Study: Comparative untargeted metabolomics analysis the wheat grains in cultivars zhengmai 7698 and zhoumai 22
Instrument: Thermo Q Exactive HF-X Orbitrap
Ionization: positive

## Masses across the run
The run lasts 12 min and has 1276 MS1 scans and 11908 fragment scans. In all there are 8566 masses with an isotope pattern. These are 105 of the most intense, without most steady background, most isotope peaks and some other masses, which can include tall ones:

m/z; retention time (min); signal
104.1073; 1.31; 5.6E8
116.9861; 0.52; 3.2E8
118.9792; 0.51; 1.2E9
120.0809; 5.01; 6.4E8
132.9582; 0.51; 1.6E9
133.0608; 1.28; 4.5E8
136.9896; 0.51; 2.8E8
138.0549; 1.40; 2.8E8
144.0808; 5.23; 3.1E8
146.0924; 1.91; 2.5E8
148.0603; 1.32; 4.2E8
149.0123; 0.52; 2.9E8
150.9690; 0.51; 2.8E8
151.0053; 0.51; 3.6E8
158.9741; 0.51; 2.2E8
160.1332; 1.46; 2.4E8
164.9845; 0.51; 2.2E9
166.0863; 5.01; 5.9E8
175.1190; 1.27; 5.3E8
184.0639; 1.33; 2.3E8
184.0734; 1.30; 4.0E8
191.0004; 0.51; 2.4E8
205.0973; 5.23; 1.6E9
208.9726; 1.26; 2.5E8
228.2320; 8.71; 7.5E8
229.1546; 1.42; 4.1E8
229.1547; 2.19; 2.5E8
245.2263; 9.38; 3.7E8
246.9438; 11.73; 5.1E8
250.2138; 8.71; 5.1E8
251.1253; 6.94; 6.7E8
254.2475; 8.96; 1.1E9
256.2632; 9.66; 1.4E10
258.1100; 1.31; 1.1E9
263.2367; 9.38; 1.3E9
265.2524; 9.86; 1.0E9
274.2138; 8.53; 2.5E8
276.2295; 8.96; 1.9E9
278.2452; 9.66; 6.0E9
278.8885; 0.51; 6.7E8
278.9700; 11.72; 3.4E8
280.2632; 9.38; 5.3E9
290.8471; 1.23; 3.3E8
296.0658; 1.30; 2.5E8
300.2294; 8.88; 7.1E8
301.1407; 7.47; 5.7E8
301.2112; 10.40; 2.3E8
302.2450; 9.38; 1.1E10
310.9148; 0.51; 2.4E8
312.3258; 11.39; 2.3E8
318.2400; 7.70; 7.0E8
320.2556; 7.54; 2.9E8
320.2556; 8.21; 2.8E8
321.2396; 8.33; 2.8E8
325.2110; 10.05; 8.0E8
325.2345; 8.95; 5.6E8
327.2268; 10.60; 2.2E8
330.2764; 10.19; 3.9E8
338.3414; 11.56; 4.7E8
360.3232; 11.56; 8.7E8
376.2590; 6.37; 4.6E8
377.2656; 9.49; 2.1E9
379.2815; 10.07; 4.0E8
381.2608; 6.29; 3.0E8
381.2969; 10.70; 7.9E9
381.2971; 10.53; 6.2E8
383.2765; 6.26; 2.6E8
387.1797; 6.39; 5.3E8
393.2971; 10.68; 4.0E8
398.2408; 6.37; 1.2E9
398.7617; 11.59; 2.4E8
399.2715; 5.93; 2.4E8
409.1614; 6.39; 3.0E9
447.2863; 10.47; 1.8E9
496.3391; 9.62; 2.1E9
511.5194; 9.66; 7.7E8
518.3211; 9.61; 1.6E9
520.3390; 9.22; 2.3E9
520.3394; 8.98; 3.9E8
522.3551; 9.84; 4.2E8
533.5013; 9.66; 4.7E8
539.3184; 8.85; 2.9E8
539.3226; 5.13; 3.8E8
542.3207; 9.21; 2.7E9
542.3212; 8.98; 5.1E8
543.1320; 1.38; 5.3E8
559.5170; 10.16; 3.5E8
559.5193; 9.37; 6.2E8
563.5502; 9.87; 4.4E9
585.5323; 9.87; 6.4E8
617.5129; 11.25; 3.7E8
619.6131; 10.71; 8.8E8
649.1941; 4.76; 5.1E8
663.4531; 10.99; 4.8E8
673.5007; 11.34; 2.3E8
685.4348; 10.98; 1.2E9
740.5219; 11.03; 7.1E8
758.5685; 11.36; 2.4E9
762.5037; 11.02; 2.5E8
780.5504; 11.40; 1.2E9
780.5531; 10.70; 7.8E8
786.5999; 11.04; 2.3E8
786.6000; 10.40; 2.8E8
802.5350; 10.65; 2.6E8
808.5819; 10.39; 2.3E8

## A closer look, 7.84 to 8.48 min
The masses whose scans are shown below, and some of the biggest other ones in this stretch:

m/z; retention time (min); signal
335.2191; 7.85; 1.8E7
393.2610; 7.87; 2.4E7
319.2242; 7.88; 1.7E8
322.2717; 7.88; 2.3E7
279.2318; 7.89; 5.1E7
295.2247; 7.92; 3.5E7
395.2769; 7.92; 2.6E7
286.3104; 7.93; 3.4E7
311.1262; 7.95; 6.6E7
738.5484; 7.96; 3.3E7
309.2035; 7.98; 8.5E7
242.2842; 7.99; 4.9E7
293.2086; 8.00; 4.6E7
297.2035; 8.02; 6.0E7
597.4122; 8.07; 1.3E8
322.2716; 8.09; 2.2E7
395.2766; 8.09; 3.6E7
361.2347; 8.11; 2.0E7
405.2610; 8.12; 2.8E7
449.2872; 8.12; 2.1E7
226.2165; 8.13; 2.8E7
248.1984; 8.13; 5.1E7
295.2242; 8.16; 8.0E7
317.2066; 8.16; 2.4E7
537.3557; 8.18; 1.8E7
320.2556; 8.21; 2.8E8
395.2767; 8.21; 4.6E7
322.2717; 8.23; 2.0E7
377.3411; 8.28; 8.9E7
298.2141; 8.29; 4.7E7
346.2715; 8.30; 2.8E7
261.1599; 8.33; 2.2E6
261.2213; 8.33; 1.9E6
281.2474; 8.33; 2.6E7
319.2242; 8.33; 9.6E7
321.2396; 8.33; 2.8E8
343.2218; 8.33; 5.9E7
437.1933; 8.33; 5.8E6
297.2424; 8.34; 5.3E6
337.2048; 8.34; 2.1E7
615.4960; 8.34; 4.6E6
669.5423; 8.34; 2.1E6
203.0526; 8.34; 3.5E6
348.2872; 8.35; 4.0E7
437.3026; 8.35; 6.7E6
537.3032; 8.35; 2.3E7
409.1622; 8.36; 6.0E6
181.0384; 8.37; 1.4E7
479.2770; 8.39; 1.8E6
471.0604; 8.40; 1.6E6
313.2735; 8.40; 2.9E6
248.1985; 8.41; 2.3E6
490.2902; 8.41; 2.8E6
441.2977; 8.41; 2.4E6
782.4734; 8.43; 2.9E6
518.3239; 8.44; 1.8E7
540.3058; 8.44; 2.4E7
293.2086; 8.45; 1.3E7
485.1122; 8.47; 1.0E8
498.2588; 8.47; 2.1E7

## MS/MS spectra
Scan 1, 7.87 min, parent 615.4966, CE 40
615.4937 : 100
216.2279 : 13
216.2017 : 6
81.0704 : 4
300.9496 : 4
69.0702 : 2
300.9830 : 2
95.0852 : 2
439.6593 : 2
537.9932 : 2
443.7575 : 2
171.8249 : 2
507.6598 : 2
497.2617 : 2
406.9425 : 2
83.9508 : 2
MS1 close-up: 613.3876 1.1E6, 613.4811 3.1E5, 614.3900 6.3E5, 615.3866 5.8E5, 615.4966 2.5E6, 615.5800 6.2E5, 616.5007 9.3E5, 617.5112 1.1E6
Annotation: By mass alone: 95.0852 C7H11+, 81.0704 C6H9+, 69.0702 C5H9+. No formula scored well. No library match.

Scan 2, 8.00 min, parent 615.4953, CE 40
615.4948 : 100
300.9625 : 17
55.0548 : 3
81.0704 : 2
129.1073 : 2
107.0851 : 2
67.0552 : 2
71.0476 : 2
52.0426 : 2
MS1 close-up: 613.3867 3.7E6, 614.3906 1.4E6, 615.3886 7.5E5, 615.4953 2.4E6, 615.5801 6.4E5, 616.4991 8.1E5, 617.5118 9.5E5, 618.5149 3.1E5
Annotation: By mass alone: 107.0851 C8H11+, 81.0704 C6H9+, 55.0548 C4H7+. No formula scored well. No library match.

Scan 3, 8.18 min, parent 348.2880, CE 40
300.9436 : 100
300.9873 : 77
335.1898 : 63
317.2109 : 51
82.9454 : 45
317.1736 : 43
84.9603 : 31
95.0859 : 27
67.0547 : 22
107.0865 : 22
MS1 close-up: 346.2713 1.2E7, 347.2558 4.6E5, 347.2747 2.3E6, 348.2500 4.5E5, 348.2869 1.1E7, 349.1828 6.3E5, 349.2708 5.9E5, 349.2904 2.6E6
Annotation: By mass alone: 107.0865 C8H11+, 95.0859 C7H11+, 67.0547 C5H7+. No formula scored well. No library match.

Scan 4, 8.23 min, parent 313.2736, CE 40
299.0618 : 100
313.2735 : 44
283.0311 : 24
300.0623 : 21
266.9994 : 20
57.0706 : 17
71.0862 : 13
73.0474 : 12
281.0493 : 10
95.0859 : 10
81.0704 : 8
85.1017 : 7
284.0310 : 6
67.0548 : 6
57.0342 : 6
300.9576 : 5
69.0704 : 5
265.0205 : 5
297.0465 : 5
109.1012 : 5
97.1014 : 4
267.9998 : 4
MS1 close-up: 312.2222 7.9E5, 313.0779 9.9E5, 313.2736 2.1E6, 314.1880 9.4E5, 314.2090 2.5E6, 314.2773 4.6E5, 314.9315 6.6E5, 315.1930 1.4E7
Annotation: By mass alone: 95.0859 C7H11+, 85.1017 C6H13+, 81.0704 C6H9+, 71.0862 C5H11+, 69.0704 C5H9+, 67.0548 C5H7+, 57.0706 C4H9+, 57.0342 C3H5O+. No formula scored well. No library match. The spectrum may be mixed.

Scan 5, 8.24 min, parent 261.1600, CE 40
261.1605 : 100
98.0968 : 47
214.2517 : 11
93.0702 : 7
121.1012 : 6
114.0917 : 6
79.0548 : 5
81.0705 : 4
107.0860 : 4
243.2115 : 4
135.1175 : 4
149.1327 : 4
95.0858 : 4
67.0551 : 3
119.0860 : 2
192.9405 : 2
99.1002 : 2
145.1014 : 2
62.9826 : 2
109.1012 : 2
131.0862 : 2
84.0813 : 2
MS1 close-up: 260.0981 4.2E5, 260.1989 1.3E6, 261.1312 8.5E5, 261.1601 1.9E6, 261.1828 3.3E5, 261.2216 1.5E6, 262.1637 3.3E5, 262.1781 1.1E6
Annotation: Likely formula C15H20N2O2 ([M+H]+, ion C15H21N2O2+). (p = 0.76) The spectrum may be mixed.
Assigned peaks:
- 67.0551: C5H7+
- 79.0548: C6H7+
- 81.0705: C6H9+
- 93.0702: C7H9+
- 95.0858: C7H11+
- 98.0968: C6H12N+
- 107.0860: C8H11+
- 114.0917: C6H12NO+
- 119.0860: C9H11+
- 121.1012: C9H13+
- 135.1175: C10H15+
- 149.1327: C11H17+
- 261.1605: precursor

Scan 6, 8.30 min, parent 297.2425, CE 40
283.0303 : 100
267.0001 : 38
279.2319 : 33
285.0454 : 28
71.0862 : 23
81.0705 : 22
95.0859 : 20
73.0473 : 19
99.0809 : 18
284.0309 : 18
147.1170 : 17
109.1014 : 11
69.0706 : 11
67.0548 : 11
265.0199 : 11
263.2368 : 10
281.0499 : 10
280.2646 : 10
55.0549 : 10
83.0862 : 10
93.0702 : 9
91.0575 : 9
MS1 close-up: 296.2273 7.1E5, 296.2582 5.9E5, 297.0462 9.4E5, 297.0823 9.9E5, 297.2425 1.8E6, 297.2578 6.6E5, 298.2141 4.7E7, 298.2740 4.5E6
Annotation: Ion formula probably C18H33O3+. The spectrum may be mixed.

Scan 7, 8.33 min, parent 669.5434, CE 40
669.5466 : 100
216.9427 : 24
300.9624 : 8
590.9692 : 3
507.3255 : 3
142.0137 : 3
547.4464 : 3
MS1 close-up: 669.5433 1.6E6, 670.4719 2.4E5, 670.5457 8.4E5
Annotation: Reads as inorganic or metal-containing ion. (p = 0.65)

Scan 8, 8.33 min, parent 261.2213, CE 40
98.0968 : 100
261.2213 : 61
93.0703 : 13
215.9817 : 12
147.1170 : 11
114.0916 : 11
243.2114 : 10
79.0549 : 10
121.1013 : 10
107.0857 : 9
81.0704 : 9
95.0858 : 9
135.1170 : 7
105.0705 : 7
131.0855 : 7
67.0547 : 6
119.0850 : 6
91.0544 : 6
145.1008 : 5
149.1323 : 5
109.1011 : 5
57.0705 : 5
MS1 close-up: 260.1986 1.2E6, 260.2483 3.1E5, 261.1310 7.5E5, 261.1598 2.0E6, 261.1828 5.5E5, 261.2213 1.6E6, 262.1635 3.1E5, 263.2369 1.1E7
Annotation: The ion is C18H29O+. The spectrum may be mixed.

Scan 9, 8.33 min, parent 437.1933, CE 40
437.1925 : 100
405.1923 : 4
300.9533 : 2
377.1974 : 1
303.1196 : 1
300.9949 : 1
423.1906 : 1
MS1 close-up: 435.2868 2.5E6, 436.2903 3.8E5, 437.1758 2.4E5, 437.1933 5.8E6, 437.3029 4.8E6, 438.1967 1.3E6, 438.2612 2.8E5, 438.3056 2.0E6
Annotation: Ion formula probably C24H30NaO6+. This scan alone may not settle the call.

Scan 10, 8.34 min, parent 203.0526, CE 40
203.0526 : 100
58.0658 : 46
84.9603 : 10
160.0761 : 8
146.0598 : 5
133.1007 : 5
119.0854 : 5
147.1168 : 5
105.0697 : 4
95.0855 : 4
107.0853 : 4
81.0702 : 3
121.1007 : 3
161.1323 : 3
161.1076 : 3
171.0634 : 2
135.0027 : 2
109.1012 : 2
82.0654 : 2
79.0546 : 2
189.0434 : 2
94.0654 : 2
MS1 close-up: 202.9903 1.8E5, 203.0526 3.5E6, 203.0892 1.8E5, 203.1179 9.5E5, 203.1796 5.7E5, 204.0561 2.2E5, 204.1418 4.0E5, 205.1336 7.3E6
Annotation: Ion formula probably C6H12NaO6+. Possibly formed in the source.

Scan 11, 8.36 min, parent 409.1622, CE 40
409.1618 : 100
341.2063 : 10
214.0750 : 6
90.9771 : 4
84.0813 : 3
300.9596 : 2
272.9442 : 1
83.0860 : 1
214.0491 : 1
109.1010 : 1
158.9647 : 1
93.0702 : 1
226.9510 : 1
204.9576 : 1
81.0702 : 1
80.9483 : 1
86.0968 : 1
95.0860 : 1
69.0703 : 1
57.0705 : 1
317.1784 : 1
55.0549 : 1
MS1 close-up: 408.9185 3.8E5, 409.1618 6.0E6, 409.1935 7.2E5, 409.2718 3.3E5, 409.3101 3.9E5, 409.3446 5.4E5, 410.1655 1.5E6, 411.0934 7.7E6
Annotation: By mass alone: 109.1010 C8H13+, 95.0860 C7H11+, 93.0702 C7H9+, 86.0968 C5H12N+, 84.0813 C5H10N+, 83.0860 C6H11+, 81.0702 C6H9+, 69.0703 C5H9+, 57.0705 C4H9+, 55.0549 C4H7+. Commonly read as 84.0813 (lysine or pipecolate immonium), though other structures fit. No formula scored well. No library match.

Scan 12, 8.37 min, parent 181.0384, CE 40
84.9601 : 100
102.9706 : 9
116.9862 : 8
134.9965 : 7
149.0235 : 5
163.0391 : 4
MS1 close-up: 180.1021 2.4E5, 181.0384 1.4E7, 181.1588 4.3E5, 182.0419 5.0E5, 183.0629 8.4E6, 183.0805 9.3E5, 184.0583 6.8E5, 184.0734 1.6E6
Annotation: Reads as inorganic or metal-containing ion. (p = 0.80)

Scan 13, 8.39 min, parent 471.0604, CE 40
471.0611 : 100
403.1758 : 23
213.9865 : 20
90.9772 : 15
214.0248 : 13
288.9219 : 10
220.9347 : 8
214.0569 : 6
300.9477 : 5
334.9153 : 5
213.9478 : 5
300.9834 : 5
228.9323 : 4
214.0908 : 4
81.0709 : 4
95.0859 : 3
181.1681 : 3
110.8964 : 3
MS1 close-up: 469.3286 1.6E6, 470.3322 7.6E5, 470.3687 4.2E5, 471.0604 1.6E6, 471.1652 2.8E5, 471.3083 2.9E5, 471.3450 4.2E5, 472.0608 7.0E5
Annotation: By mass alone: 95.0859 C7H11+, 81.0709 C6H9+. No formula scored well. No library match. The spectrum may be mixed.

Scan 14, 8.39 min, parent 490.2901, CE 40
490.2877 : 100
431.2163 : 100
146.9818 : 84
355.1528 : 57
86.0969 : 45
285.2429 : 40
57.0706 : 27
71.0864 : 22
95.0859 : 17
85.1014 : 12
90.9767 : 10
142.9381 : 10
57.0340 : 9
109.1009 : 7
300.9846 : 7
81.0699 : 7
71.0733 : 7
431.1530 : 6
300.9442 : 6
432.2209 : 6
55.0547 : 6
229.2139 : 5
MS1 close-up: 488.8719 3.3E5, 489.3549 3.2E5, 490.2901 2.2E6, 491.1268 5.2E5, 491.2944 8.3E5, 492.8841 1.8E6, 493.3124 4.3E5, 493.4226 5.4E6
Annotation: Neutral losses: C3H9N to 431.2163. Ranked ion formulas (unconfirmed): C22H46NNaO7P+, score 0.58. The first would be C22H46NO7P as [M+Na]+. Assuming C22H46NNaO7P+: peaks explained: 431.2163 C19H37NaO7P+, 285.2429 C17H33O3+, 146.9818 C2H5NaO4P+, 109.1009 C8H13+, 95.0859 C7H11+, 86.0969 C5H12N+, 85.1014 C6H13+, 81.0699 C6H9+, 71.0864 C5H11+, 57.0706 C4H9+, 57.0340 C3H5O+, 55.0547 C4H7+. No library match.

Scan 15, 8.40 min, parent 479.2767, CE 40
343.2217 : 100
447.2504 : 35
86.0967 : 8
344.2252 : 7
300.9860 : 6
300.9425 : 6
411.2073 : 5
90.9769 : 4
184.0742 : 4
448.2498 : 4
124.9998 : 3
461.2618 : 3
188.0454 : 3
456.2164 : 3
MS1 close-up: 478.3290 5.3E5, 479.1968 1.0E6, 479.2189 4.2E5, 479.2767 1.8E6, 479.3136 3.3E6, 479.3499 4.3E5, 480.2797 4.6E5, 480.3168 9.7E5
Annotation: Neutral losses: CH4O to 447.2504. By mass alone: 86.0967 C5H12N+. No formula scored well. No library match. The spectrum may be mixed.

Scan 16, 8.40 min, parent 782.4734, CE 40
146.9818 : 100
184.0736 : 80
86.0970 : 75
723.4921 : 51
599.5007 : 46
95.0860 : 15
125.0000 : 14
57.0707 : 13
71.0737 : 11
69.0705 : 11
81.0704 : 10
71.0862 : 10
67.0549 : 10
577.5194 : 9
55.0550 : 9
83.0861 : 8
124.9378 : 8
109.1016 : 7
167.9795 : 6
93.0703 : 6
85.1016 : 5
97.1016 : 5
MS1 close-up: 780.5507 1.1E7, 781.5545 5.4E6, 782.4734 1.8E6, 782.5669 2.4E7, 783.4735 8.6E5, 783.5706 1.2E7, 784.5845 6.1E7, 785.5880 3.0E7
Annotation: By mass alone: 109.1016 C8H13+, 95.0860 C7H11+, 93.0703 C7H9+, 86.0970 C5H12N+, 85.1016 C6H13+, 83.0861 C6H11+, 81.0704 C6H9+, 71.0862 C5H11+, 69.0705 C5H9+, 67.0549 C5H7+, 57.0707 C4H9+, 55.0550 C4H7+. No formula scored well. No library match. The spectrum may be mixed.

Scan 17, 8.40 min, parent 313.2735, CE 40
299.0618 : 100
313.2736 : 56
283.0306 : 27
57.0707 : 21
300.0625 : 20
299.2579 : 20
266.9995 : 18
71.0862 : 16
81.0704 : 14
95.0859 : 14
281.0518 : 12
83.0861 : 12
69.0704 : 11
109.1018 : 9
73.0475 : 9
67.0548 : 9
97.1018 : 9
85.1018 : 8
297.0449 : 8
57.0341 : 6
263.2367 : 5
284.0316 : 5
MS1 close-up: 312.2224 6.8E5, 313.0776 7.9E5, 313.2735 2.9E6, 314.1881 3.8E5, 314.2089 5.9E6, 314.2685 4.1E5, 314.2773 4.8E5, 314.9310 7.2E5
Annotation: By mass alone: 109.1018 C8H13+, 97.1018 C7H13+, 95.0859 C7H11+, 85.1018 C6H13+, 83.0861 C6H11+, 81.0704 C6H9+, 71.0862 C5H11+, 69.0704 C5H9+, 67.0548 C5H7+, 57.0707 C4H9+, 57.0341 C3H5O+. No formula scored well. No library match.

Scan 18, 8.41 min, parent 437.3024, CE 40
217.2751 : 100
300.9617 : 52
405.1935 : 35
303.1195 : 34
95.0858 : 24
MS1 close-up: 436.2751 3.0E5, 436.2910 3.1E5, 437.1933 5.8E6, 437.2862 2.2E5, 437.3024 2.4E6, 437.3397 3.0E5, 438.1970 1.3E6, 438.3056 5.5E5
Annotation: The ion is C27H42NaO3+. Another ion of the same compound would help confirm this. The spectrum may be mixed.

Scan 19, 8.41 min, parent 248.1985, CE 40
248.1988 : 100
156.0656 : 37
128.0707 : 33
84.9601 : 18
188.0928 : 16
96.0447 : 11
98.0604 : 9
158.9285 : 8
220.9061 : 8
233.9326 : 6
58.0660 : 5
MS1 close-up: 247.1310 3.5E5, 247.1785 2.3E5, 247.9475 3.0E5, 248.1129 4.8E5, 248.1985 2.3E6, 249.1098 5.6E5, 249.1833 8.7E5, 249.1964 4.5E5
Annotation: The ion is C14H27NNaO+. Another ion of the same compound would help confirm this.

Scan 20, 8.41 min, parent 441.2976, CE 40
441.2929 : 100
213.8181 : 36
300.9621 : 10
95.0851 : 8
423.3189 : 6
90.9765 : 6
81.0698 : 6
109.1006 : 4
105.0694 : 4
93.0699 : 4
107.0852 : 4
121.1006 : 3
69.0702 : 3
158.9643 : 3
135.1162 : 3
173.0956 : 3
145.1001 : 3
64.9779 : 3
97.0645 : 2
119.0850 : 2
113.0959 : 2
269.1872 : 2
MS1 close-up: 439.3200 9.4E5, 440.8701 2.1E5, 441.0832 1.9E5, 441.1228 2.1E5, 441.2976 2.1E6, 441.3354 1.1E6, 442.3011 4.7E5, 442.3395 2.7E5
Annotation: By mass alone: 107.0852 C8H11+, 105.0694 C8H9+, 95.0851 C7H11+, 93.0699 C7H9+, 81.0698 C6H9+, 69.0702 C5H9+. No formula scored well. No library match.

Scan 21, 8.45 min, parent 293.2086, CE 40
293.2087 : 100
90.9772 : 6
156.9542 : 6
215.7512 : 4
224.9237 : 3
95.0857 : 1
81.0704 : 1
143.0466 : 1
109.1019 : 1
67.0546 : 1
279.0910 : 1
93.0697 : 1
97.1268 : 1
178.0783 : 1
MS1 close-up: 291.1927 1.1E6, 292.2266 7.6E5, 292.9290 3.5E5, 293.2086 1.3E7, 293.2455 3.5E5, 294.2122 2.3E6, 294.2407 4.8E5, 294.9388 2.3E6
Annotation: Ion formula probably C16H30NaO3+. Another ion of the same compound would help confirm this.

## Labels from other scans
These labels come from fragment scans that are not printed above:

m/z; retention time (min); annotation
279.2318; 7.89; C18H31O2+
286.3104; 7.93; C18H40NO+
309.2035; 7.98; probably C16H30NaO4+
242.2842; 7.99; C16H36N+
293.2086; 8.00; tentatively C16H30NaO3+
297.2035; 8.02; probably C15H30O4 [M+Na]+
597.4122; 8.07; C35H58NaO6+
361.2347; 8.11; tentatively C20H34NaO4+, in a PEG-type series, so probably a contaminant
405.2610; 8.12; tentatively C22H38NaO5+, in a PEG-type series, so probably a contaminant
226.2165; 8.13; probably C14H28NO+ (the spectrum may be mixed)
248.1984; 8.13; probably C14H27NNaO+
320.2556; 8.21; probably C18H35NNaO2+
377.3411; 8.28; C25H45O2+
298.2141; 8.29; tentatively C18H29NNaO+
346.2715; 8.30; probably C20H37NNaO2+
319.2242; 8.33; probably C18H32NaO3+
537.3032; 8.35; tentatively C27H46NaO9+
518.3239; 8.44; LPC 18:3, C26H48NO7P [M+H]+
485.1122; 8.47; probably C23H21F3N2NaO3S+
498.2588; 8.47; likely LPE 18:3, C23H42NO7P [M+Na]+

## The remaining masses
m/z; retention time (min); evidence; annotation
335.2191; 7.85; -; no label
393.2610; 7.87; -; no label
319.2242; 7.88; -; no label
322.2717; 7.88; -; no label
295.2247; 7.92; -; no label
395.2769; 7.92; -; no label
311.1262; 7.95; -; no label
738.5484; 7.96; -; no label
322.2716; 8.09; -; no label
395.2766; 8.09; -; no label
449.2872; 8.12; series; likely an ethoxylated polymer, one of a series 44.026 Da apart in neutral mass
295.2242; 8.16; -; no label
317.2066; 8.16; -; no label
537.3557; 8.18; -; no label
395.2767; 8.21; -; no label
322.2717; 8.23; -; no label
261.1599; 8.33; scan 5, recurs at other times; probably C15H20N2O2 [M+H]+ (the spectrum may be mixed) (perhaps background, or a peak's tail)
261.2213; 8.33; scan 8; probably C18H29O+ (the spectrum may be mixed)
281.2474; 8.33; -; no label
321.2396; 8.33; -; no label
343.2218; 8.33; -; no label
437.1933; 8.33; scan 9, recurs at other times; tentatively C24H30NaO6+ (perhaps background, or a peak's tail)
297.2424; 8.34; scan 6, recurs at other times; tentatively C18H33O3+ (the spectrum may be mixed) (perhaps background, or a peak's tail)
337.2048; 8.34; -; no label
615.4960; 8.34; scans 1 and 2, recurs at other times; no label (perhaps background, or a peak's tail)
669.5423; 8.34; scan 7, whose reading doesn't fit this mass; no label
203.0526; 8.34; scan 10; tentatively C6H12NaO6+
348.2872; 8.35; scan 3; no label
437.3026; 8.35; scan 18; probably C27H42NaO3+ (the spectrum may be mixed)
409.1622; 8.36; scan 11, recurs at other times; no label (perhaps background, or a peak's tail)
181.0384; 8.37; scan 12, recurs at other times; probably an inorganic or metal-containing ion (perhaps background, or a peak's tail)
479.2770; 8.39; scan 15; no label
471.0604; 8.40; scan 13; no label
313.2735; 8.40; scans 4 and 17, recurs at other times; no label (perhaps background, or a peak's tail)
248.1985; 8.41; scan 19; probably C14H27NNaO+
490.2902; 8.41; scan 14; no label
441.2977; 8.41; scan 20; no label
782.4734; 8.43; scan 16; no label
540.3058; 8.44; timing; probably [M+Na]+ of the molecule that gives 518.3239 (LPC 18:3)
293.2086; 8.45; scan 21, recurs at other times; tentatively C16H30NaO3+ (perhaps background, or a peak's tail)

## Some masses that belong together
- At 8.44 min, 2 masses probably come from one molecule, LPC 18:3 (C26H48NO7P): 518.3239 [M+H]+ and 540.3058 [M+Na]+.